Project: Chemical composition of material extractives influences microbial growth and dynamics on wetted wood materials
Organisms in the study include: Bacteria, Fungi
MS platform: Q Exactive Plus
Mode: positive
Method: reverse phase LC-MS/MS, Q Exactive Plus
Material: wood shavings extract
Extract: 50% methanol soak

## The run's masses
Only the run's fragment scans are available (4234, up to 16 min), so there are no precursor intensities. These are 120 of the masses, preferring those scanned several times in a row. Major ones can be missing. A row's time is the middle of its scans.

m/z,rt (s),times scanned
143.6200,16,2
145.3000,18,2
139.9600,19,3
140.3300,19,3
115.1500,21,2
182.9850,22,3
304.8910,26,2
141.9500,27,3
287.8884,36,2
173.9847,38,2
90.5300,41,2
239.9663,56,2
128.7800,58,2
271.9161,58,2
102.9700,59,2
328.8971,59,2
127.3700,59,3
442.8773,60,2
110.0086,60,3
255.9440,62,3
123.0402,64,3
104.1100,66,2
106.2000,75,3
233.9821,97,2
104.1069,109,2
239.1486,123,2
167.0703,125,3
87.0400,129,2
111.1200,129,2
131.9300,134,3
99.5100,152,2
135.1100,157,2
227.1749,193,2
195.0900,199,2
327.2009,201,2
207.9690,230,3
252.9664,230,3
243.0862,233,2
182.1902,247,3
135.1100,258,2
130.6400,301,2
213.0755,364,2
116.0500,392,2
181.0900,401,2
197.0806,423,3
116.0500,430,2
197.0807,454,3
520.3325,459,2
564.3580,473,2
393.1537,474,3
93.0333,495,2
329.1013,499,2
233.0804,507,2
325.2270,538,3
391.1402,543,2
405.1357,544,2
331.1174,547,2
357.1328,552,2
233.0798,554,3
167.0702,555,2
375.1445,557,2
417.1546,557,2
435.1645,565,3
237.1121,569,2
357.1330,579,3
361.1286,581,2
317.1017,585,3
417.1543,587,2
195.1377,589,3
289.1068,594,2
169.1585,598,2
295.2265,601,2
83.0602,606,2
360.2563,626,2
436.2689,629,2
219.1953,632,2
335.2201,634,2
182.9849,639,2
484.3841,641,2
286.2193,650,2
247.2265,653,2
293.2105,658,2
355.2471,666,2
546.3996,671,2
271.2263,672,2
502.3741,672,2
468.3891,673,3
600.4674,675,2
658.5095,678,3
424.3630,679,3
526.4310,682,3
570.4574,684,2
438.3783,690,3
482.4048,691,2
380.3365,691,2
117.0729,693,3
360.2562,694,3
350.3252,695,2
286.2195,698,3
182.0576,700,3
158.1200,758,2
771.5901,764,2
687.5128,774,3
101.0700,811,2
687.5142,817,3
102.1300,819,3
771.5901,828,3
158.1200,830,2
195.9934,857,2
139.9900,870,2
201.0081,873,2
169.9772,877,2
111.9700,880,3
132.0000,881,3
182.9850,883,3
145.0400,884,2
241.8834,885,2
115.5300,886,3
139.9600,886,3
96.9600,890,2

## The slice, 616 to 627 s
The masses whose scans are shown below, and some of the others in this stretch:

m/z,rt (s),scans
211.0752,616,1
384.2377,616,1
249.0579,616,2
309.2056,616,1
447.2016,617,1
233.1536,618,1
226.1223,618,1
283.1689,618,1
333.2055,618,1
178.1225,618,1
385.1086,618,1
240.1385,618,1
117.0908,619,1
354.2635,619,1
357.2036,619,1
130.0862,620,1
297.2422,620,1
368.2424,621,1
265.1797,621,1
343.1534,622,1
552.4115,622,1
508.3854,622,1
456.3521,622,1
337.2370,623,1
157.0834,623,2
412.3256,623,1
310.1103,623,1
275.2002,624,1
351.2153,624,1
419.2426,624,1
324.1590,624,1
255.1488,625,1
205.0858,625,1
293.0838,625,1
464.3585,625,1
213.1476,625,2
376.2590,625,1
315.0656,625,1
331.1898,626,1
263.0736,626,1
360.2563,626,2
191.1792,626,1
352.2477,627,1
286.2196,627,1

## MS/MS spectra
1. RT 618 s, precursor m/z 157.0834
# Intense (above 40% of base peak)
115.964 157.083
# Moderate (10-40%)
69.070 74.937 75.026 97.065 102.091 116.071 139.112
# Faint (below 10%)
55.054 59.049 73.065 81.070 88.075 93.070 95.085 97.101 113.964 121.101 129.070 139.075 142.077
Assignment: Best ion formula, uncertain: C6H14NaO3+. This spectrum alone may not be enough to confirm it. Some main peaks are unassigned, so the spectrum may be mixed.

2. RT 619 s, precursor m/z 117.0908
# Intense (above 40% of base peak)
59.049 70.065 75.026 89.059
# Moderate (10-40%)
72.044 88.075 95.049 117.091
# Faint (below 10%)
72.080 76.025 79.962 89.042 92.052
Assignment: Losses from the precursor: C2H4 to 89.059. Low-mass fragments fit 89.059 C4H9O2+, 88.075 C4H10NO+, 72.080 C4H10N+, 72.044 C3H6NO+, 70.065 C4H8N+, 59.049 C3H7O+.

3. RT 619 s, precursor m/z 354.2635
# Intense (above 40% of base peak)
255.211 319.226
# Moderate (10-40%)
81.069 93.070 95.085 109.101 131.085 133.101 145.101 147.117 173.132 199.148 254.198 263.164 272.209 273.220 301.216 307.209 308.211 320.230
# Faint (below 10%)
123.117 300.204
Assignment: Ion C20H36NO4+, likely [M+NH4]+ of C20H32O4; structure open.
Peaks: 319.226: C20H31O3+ (H2O + NH3 lost); 301.216: C20H29O2+ (2 H2O + NH3 lost); 273.220: C19H29O+; 255.211: C19H27+; 173.132: C13H17+; 147.117: C11H15+; 145.101: C11H13+; 133.101: C10H13+; 131.085: C10H11+; 123.117: C9H15+; 109.101: C8H13+; 95.085: C7H11+; 93.070: C7H9+; 81.069: C6H9+

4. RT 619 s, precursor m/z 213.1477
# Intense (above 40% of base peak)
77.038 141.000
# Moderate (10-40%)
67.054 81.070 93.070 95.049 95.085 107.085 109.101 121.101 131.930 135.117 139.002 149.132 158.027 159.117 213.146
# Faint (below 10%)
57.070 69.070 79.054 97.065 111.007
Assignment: Ion C12H21O3+, likely [M+H]+ of C12H20O3; structure open.
Possible structures for C12H20O3 [M+H]+ (probability): 4% oxacyclotridecane-2,5-dione, O=C1CCCCCCCCOC(=O)CC1; 3% oxacyclotridecane-2,3-dione, O=C1CCCCCCCCCCOC1=O; 93% not listed
Peaks: 213.146: precursor; 159.117: C12H15+ (3 H2O lost); 149.132: C11H17+ (CH2O2 + H2O lost); 135.117: C10H15+ (C2H6O3 lost); 121.101: C9H13+ (C3H8O3 lost); 109.101: C8H13+; 107.085: C8H11+; 97.065: C6H9O+; 95.085: C7H11+; 95.049: C6H7O+; 93.070: C7H9+; 81.070: C6H9+; 79.054: C6H7+; 77.038: C6H5+; 69.070: C5H9+; 67.054: C5H7+; 57.070: C4H9+

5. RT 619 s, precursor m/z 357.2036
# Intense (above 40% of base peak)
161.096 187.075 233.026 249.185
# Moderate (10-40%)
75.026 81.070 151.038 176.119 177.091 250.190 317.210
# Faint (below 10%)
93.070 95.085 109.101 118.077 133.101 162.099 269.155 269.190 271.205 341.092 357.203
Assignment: Ion C20H30NaO4+, likely [M+Na]+ of C20H30O4; structure open.
Peaks: 357.203: precursor; 269.155: C18H21O2+; 187.075: C12H11O2+; 177.091: C11H13O2+; 161.096: C11H13O+; 151.038: C8H7O3+; 133.101: C10H13+; 109.101: C8H13+; 95.085: C7H11+; 93.070: C7H9+; 81.070: C6H9+

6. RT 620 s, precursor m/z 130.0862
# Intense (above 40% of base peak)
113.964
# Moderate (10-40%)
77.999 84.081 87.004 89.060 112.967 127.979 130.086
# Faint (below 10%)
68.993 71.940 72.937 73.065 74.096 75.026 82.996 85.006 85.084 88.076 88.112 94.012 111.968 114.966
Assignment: Ion C6H12NO2+, likely [M+H]+ of C6H11NO2; structure open. Some main peaks are unassigned, so the spectrum may be mixed.

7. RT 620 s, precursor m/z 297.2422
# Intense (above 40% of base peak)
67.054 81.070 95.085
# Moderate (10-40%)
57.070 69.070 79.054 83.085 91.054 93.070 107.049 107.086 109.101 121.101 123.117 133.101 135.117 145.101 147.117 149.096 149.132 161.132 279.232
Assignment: A weak lead: FA 18:1;O2, C18H34O4, [M+H-H2O]+.
Peaks: 279.232: C18H31O2+ (H2O lost); 161.132: C12H17+; 149.132: C11H17+; 149.096: C10H13O+; 147.117: C11H15+; 145.101: C11H13+; 135.117: C10H15+; 133.101: C10H13+; 123.117: C9H15+; 121.101: C9H13+; 109.101: C8H13+; 107.086: C8H11+; 107.049: C7H7O+; 95.085: C7H11+; 93.070: C7H9+; 91.054: C7H7+; 83.085: C6H11+; 81.070: C6H9+; 79.054: C6H7+; 69.070: C5H9+; 67.054: C5H7+; 57.070: C4H9+

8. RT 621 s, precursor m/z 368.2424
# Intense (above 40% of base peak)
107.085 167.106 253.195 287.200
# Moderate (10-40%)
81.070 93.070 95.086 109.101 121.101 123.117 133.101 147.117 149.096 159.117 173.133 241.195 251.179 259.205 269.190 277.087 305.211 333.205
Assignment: Best ion formula, uncertain: C20H34NO5+. A better scan would help confirm this.
Possible structures for C20H30O5 [M+NH4]+ (probability): 9% CC1C(=O)C23CC(O)C4C(C)(C(=O)O)CCCC4(C)C2(O)CCC1C3; 6% CC(C)C1(OO)C=C2C(=O)CC3C(C)(C(=O)O)CCCC3(C)C2CC1; 3% CC(C)C12CCC3(OO1)C(=CCC1C(C)(C(=O)O)CCCC13C)C2O; 82% not listed
Peaks: 333.205: C20H29O4+ (H2O + NH3 lost); 305.211: C19H29O3+ (CH5NO2 lost); 287.200: C19H27O2+; 269.190: C19H25O+; 259.205: C18H27O+; 253.195: C19H25+; 251.179: C19H23+; 241.195: C18H25+; 173.133: C13H17+; 167.106: C10H15O2+; 159.117: C12H15+; 149.096: C10H13O+; 147.117: C11H15+; 133.101: C10H13+; 123.117: C9H15+; 121.101: C9H13+; 109.101: C8H13+; 107.085: C8H11+; 95.086: C7H11+; 93.070: C7H9+; 81.070: C6H9+

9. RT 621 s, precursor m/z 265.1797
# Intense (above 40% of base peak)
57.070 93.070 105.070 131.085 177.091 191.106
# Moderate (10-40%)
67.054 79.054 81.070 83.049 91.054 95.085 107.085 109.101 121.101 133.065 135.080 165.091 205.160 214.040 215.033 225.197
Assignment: The ion is C16H25O3+. Class: Prenol lipids.
Peaks: 205.160: C14H21O+ (C2H4O2 lost); 191.106: C12H15O2+ (C4H10O lost); 177.091: C11H13O2+ (C5H12O lost); 165.091: C10H13O2+; 135.080: C9H11O+; 133.065: C9H9O+; 131.085: C10H11+; 121.101: C9H13+; 109.101: C8H13+; 107.085: C8H11+; 105.070: C8H9+; 95.085: C7H11+; 93.070: C7H9+; 91.054: C7H7+; 83.049: C5H7O+; 81.070: C6H9+; 79.054: C6H7+; 67.054: C5H7+; 57.070: C4H9+

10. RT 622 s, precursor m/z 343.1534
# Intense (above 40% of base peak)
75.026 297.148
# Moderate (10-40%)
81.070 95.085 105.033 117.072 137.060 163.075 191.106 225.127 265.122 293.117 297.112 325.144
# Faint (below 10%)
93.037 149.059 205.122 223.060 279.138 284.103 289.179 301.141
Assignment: Best ion formula, uncertain: C20H23O5+.
Possible structures for C20H24O6 [M+H-H2O]+ (probability): 10% Triptolide, CC(C)C12OC1C1OC13C1(C)CCC4=C(COC4=O)C1CC1OC13C2O; 6% Sculponeatin A, C=C1C(=O)C23CC1CC(O)C2C12COC4OCC(C)(CCC1OC3=O)C42; 84% not listed
Peaks: 325.144: C20H21O4+ (H2O lost); 301.141: C18H21O4+ (C2H2O lost); 297.148: C19H21O3+ (CH2O2 lost); 297.112: C18H17O4+ (C2H6O lost); 293.117: C19H17O3+; 279.138: C19H19O2+ (CH2O2 + H2O lost); 265.122: C18H17O2+ (C2H6O3 lost); 225.127: C16H17O+; 223.060: C11H11O5+; 205.122: C13H17O2+; 191.106: C12H15O2+; 163.075: C10H11O2+; 149.059: C9H9O2+; 137.060: C8H9O2+; 105.033: C7H5O+; 95.085: C7H11+; 81.070: C6H9+

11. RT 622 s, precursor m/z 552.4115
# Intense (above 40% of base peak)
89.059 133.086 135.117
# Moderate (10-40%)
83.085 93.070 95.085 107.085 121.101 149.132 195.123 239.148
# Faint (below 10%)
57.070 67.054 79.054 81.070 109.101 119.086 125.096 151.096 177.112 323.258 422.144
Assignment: Best ion formula, uncertain: C28H58NO9+.
Peaks: 239.148: C10H23O6+; 195.123: C8H19O5+; 177.112: C8H17O4+; 151.096: C6H15O4+; 149.132: C11H17+; 135.117: C10H15+; 133.086: C6H13O3+; 121.101: C9H13+; 109.101: C8H13+; 107.085: C8H11+; 95.085: C7H11+; 93.070: C7H9+; 89.059: C4H9O2+; 83.085: C6H11+

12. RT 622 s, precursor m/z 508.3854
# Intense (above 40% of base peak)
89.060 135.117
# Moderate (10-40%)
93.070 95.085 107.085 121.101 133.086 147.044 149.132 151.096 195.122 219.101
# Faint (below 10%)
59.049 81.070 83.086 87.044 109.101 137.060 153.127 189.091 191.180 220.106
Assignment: Ion C26H54NO8+, likely [M+NH4]+ of C26H50O8; structure open.
Peaks: 219.101: C13H15O3+; 195.122: C8H19O5+; 151.096: C6H15O4+; 149.132: C11H17+; 147.044: C9H7O2+; 135.117: C10H15+; 133.086: C6H13O3+; 121.101: C9H13+; 109.101: C8H13+; 107.085: C8H11+; 95.085: C7H11+; 93.070: C7H9+; 89.060: C4H9O2+; 83.086: C6H11+

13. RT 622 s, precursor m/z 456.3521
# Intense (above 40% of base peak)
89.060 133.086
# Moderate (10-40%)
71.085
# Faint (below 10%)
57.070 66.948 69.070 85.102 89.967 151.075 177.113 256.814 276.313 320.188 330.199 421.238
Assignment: Ion C22H50NO8+, likely [M+NH4]+ of C22H46O8; structure open. Class: Organooxygen compounds.
Possible structures for C22H46O8 [M+NH4]+ (probability): 40% CCCCCCCCOCCOCCOCCOCCOCCOCCOCCO; 4% CCCCC(CC)COCCOCCOCCOCCOCCOCCOCCO; 56% not listed
Peaks: 177.113: C8H17O4+; 151.075: C9H11O2+; 133.086: C6H13O3+; 89.060: C4H9O2+; 71.085: C5H11+; 69.070: C5H9+; 57.070: C4H9+

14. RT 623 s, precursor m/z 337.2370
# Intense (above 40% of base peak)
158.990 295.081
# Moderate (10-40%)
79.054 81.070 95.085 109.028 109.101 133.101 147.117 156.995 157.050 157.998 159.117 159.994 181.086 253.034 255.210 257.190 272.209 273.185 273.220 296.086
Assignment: Best ion formula, uncertain: C20H33O4+. Some main peaks are unassigned, so the spectrum may be mixed.

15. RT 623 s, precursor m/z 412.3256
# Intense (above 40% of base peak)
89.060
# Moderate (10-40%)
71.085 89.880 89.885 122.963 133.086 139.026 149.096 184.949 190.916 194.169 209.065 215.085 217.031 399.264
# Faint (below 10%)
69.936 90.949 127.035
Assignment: Low-mass fragments fit 89.060 C4H9O2+, 71.085 C5H11+.

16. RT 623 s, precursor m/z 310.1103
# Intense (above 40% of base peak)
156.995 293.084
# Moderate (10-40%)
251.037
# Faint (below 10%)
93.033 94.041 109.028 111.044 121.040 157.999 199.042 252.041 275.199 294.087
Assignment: [M+NH4]+ of C15H16O4S; best candidate, uncertain: 4-((4-Isopropoxyphenyl)sulfonyl)phenol, CC(C)Oc1ccc(S(=O)(=O)c2ccc(O)cc2)cc1. Class: Benzene and substituted derivatives.
Possible structures for C15H16O4S [M+NH4]+ (probability): 60% 4-((4-Isopropoxyphenyl)sulfonyl)phenol, CC(C)Oc1ccc(S(=O)(=O)c2ccc(O)cc2)cc1; 40% not listed
Peaks: 293.084: C15H17O4S+ (NH3 lost); 251.037: C12H11O4S+ (C3H9N lost); 156.995: C6H5O3S+; 109.028: C6H5O2+

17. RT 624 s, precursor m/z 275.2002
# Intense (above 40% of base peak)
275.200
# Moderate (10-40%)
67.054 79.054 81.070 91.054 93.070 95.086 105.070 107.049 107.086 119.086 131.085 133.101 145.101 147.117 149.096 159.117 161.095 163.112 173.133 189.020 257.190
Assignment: The ion is C18H27O2+. Class: Fatty Acyls.
Peaks: 275.200: precursor; 257.190: C18H25O+ (H2O lost); 173.133: C13H17+; 163.112: C11H15O+; 161.095: C11H13O+; 159.117: C12H15+; 149.096: C10H13O+; 147.117: C11H15+; 145.101: C11H13+; 133.101: C10H13+; 131.085: C10H11+; 119.086: C9H11+; 107.086: C8H11+; 107.049: C7H7O+; 105.070: C8H9+; 95.086: C7H11+; 93.070: C7H9+; 91.054: C7H7+; 81.070: C6H9+; 79.054: C6H7+; 67.054: C5H7+

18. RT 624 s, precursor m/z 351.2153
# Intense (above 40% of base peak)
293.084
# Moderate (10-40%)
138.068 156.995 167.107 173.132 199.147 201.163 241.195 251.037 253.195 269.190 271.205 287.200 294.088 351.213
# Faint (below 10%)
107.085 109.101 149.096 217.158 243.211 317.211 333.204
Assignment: Best ion formula, uncertain: C20H31O5+.

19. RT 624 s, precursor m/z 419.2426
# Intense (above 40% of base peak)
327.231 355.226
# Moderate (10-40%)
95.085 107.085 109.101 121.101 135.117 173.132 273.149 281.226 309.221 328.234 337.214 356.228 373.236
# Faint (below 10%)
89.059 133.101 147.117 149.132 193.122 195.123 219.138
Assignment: [M+H]+ of C24H34O6; best candidate, uncertain: CC(C)C1=CC23CCC4C(C)(C(=O)O)CCCC4(C)C2CC1C(C(=O)O)C3C(=O)O.
Possible structures for C24H34O6 [M+H]+ (probability): 55% CC(C)C1=CC23CCC4C(C)(C(=O)O)CCCC4(C)C2CC1C(C(=O)O)C3C(=O)O; 7% CC(C)C12C=C3C(CC4C(C)(C(=O)O)CCCC4(C)C3CC1)C(C(=O)O)C2C(=O)O; 5% CC(C)C1=CC23CCC4C(C)(C(=O)O)CCCC4(C)C2CC1C(OC=O)C3OC=O; 5% CC(C)C1=CC23CCC4C(C)(C(=O)O)CCCC4(C)C2CC1C(OC=O)C3C(=O)O; 28% not listed
Peaks: 373.236: C23H33O4+ (CH2O2 lost); 355.226: C23H31O3+ (CH2O2 + H2O lost); 337.214: C23H29O2+; 327.231: C22H31O2+ (C2H4O4 lost); 309.221: C22H29O+; 281.226: C21H29+; 273.149: C17H21O3+; 219.138: C14H19O2+; 195.123: C8H19O5+; 193.122: C12H17O2+; 173.132: C13H17+; 149.132: C11H17+; 147.117: C11H15+; 135.117: C10H15+; 133.101: C10H13+; 121.101: C9H13+; 109.101: C8H13+; 107.085: C8H11+; 95.085: C7H11+

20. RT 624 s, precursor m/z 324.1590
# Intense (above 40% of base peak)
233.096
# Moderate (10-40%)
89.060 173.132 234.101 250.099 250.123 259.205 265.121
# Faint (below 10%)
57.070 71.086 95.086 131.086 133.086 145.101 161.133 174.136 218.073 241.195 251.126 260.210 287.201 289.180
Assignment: Best ion formula, uncertain: C20H22NO3+.
Peaks: 265.121: C18H17O2+ (C2H5NO lost); 250.123: C17H16NO+ (C3H6O2 lost); 233.096: C17H13O+ (C3H9NO2 lost); 173.132: C13H17+; 71.086: C5H11+

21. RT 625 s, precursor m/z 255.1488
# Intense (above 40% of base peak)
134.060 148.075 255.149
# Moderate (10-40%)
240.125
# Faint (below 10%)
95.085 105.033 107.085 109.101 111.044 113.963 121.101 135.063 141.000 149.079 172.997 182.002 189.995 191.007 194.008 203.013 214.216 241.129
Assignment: [M+H]+ of C16H18N2O; best candidate, uncertain: N,N-dimethyl-4-[4-(methylamino)benzoyl]aniline, CNc1ccc(C(=O)c2ccc(N(C)C)cc2)cc1. Class: Benzene and substituted derivatives.
Possible structures for C16H18N2O [M+H]+ (probability): 63% N,N-dimethyl-4-[4-(methylamino)benzoyl]aniline, CNc1ccc(C(=O)c2ccc(N(C)C)cc2)cc1; 37% not listed
Peaks: 255.149: precursor; 148.075: C9H10NO+; 134.060: C8H8NO+

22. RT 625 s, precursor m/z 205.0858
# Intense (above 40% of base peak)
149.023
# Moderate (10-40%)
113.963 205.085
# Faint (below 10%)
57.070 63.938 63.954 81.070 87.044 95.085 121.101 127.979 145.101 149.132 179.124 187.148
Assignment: Likely Monobutyl phthalate, CCCCOC(=O)c1ccccc1C(=O)O (C12H14O4, [M+H-H2O]+). Class: Benzene and substituted derivatives.
Possible structures for C12H14O4 [M+H-H2O]+ (probability): 70% Monobutyl phthalate, CCCCOC(=O)c1ccccc1C(=O)O; 30% not listed
Peaks: 205.085: precursor; 149.023: C8H5O3+ (*C(=O)c1ccccc1C(=O)O); 121.101: C9H13+ (C3O3 lost); 87.044: C4H7O2+; 81.070: C6H9+; 57.070: C4H9+ (*CCCC)

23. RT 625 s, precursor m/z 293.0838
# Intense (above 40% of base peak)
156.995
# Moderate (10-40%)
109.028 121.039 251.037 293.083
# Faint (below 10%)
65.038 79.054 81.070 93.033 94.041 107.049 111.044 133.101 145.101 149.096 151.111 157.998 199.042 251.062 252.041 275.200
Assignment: Elutes with scan 16, and the two masses fit one molecule, C15H16O4S, as [M+NH4]+ there and [M+H]+ here. C15H16O4S, seen as [M+H]+; assigned to 4-((4-Isopropoxyphenyl)sulfonyl)phenol, CC(C)Oc1ccc(S(=O)(=O)c2ccc(O)cc2)cc1. Class: Benzene and substituted derivatives.
Possible structures for C15H16O4S [M+H]+ (probability): 90% 4-((4-Isopropoxyphenyl)sulfonyl)phenol, CC(C)Oc1ccc(S(=O)(=O)c2ccc(O)cc2)cc1; 10% not listed
Peaks: 293.083: precursor; 251.037: C12H11O4S+ (C3H6 lost); 156.995: C6H5O3S+ (*S(=O)(=O)c1ccc(O)cc1); 111.044: C6H7O2+; 109.028: C6H5O2+; 93.033: C6H5O+ (*c1ccc(O)cc1)

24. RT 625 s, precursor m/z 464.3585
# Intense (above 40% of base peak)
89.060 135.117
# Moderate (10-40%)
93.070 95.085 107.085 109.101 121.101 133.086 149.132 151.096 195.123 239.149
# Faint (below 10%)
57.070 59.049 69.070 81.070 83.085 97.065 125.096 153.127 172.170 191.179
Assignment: Ranked ion formulas (unconfirmed): C24H50NO7+ 0.55. The first would be C24H46O7 as [M+NH4]+. Assuming C24H50NO7+: assigned ions: 239.149 C10H23O6+, 195.123 C8H19O5+, 191.179 C14H23+, 172.170 C10H22NO+, 153.127 C10H17O+, 151.096 C6H15O4+, 149.132 C11H17+, 135.117 C10H15+, 121.101 C9H13+, 109.101 C8H13+, 107.085 C8H11+, 97.065 C6H9O+, 95.085 C7H11+, 93.070 C7H9+, 83.085 C6H11+, 69.070 C5H9+, 59.049 C3H7O+.

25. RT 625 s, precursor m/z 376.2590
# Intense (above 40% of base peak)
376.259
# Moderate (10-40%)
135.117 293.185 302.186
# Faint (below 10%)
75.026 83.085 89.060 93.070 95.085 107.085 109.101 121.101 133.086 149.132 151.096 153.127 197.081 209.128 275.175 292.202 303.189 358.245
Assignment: Ion C21H34N3O3+, likely [M+H]+ of C21H33N3O3; structure open.
Possible structures for C21H33N3O3 [M+H]+ (probability): 39% CC(C)(C)C(=O)Nc1cc(NC(=O)C(C)(C)C)cc(NC(=O)C(C)(C)C)c1; 5% N-[3,5-bis(2-methylbutanoylamino)phenyl]-2-methylbutanamide, CCC(C)C(=O)Nc1cc(NC(=O)C(C)CC)cc(NC(=O)C(C)CC)c1; 56% not listed
Peaks: 376.259: precursor; 358.245: C21H32N3O2+ (H2O lost); 302.186: C17H24N3O2+ (C4H10O lost); 293.185: C16H25N2O3+ (C5H9N lost); 292.202: C16H26N3O2+ (C5H8O lost); 275.175: C16H23N2O2+; 209.128: C11H17N2O2+; 153.127: C10H17O+; 149.132: C11H17+; 135.117: C10H15+; 121.101: C9H13+; 109.101: C8H13+; 107.085: C8H11+; 95.085: C7H11+; 93.070: C7H9+; 83.085: C6H11+

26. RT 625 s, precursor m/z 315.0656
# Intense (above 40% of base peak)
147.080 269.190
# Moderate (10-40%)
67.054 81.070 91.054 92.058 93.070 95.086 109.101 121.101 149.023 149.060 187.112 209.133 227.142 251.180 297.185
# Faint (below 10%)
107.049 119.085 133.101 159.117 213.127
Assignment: Appears at about the same time as scan 23, and the two masses fit one molecule, C15H16O4S, as [M+H]+ there and [M+Na]+ here. Likely 4-((4-Isopropoxyphenyl)sulfonyl)phenol, CC(C)Oc1ccc(S(=O)(=O)c2ccc(O)cc2)cc1 (C15H16O4S, [M+Na]+). Class: Benzene and substituted derivatives. This ion alone may not settle the call.
Peaks: 187.112: C13H15O+; 159.117: C12H15+; 149.060: C9H9O2+; 149.023: C8H5O3+; 147.080: C10H11O+; 133.101: C10H13+; 121.101: C9H13+; 119.085: C9H11+; 109.101: C8H13+; 107.049: C7H7O+; 95.086: C7H11+; 93.070: C7H9+; 91.054: C7H7+; 81.070: C6H9+; 67.054: C5H7+

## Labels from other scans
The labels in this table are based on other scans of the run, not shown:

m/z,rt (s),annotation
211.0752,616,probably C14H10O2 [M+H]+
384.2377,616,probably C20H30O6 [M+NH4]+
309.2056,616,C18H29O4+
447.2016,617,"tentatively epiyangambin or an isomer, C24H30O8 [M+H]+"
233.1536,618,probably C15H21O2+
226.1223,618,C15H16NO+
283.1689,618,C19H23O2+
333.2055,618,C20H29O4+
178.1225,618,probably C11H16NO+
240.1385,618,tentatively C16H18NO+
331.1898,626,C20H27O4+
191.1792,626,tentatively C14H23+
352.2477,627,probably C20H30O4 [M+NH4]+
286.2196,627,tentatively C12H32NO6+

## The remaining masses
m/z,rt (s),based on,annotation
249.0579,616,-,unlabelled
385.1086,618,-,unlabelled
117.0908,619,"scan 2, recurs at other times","unlabelled (perhaps background, or a peak's tail)"
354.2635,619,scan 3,probably C20H32O4 [M+NH4]+
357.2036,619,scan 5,probably C20H30O4 [M+Na]+
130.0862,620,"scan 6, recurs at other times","probably C6H11NO2 [M+H]+ (the spectrum may be mixed) (perhaps background, or a peak's tail)"
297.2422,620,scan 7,"tentatively FA 18:1;O2, C18H34O4 [M+H-H2O]+"
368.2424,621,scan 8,tentatively C20H34NO5+
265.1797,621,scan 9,C16H25O3+
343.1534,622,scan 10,tentatively C20H23O5+
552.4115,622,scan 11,tentatively C28H58NO9+
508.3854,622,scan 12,probably C26H50O8 [M+NH4]+
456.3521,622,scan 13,probably C22H46O8 [M+NH4]+
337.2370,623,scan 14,tentatively C20H33O4+ (the spectrum may be mixed)
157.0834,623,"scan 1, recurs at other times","tentatively C6H14NaO3+ (the spectrum may be mixed) (perhaps background, or a peak's tail)"
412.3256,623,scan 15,unlabelled
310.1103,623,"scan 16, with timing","probably [M+NH4]+ of the molecule that gives 293.0838 (4-((4-Isopropoxyphenyl)sulfonyl)phenol), usually a lab contaminant"
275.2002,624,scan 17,C18H27O2+
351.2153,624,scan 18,tentatively C20H31O5+
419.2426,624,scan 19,"tentatively CC(C)C1=CC23CCC4C(C)(C(=O)O)CCCC4(C)C2CC1C(C(=O)O)C3C(=O)O, C24H34O6 [M+H]+"
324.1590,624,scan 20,tentatively C20H22NO3+
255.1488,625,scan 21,"tentatively N,N-dimethyl-4-[4-(methylamino)benzoyl]aniline, C16H18N2O [M+H]+, usually a lab contaminant"
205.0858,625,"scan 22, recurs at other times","likely Monobutyl phthalate, C12H14O4 [M+H-H2O]+, usually a lab contaminant (perhaps background, or a peak's tail)"
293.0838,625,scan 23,"4-((4-Isopropoxyphenyl)sulfonyl)phenol, C15H16O4S [M+H]+, usually a lab contaminant"
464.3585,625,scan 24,unlabelled
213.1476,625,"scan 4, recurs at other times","probably C12H20O3 [M+H]+ (perhaps background, or a peak's tail)"
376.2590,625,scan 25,probably C21H33N3O3 [M+H]+
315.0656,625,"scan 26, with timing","probably [M+Na]+ of the molecule that gives 293.0838 (4-((4-Isopropoxyphenyl)sulfonyl)phenol), usually a lab contaminant"
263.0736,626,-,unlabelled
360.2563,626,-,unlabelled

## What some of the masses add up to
- At 625 s, 3 masses probably come from one molecule, 4-((4-Isopropoxyphenyl)sulfonyl)phenol (C15H16O4S), usually a lab contaminant: 293.0838 [M+H]+, 315.0656 [M+Na]+ and 310.1103 [M+NH4]+.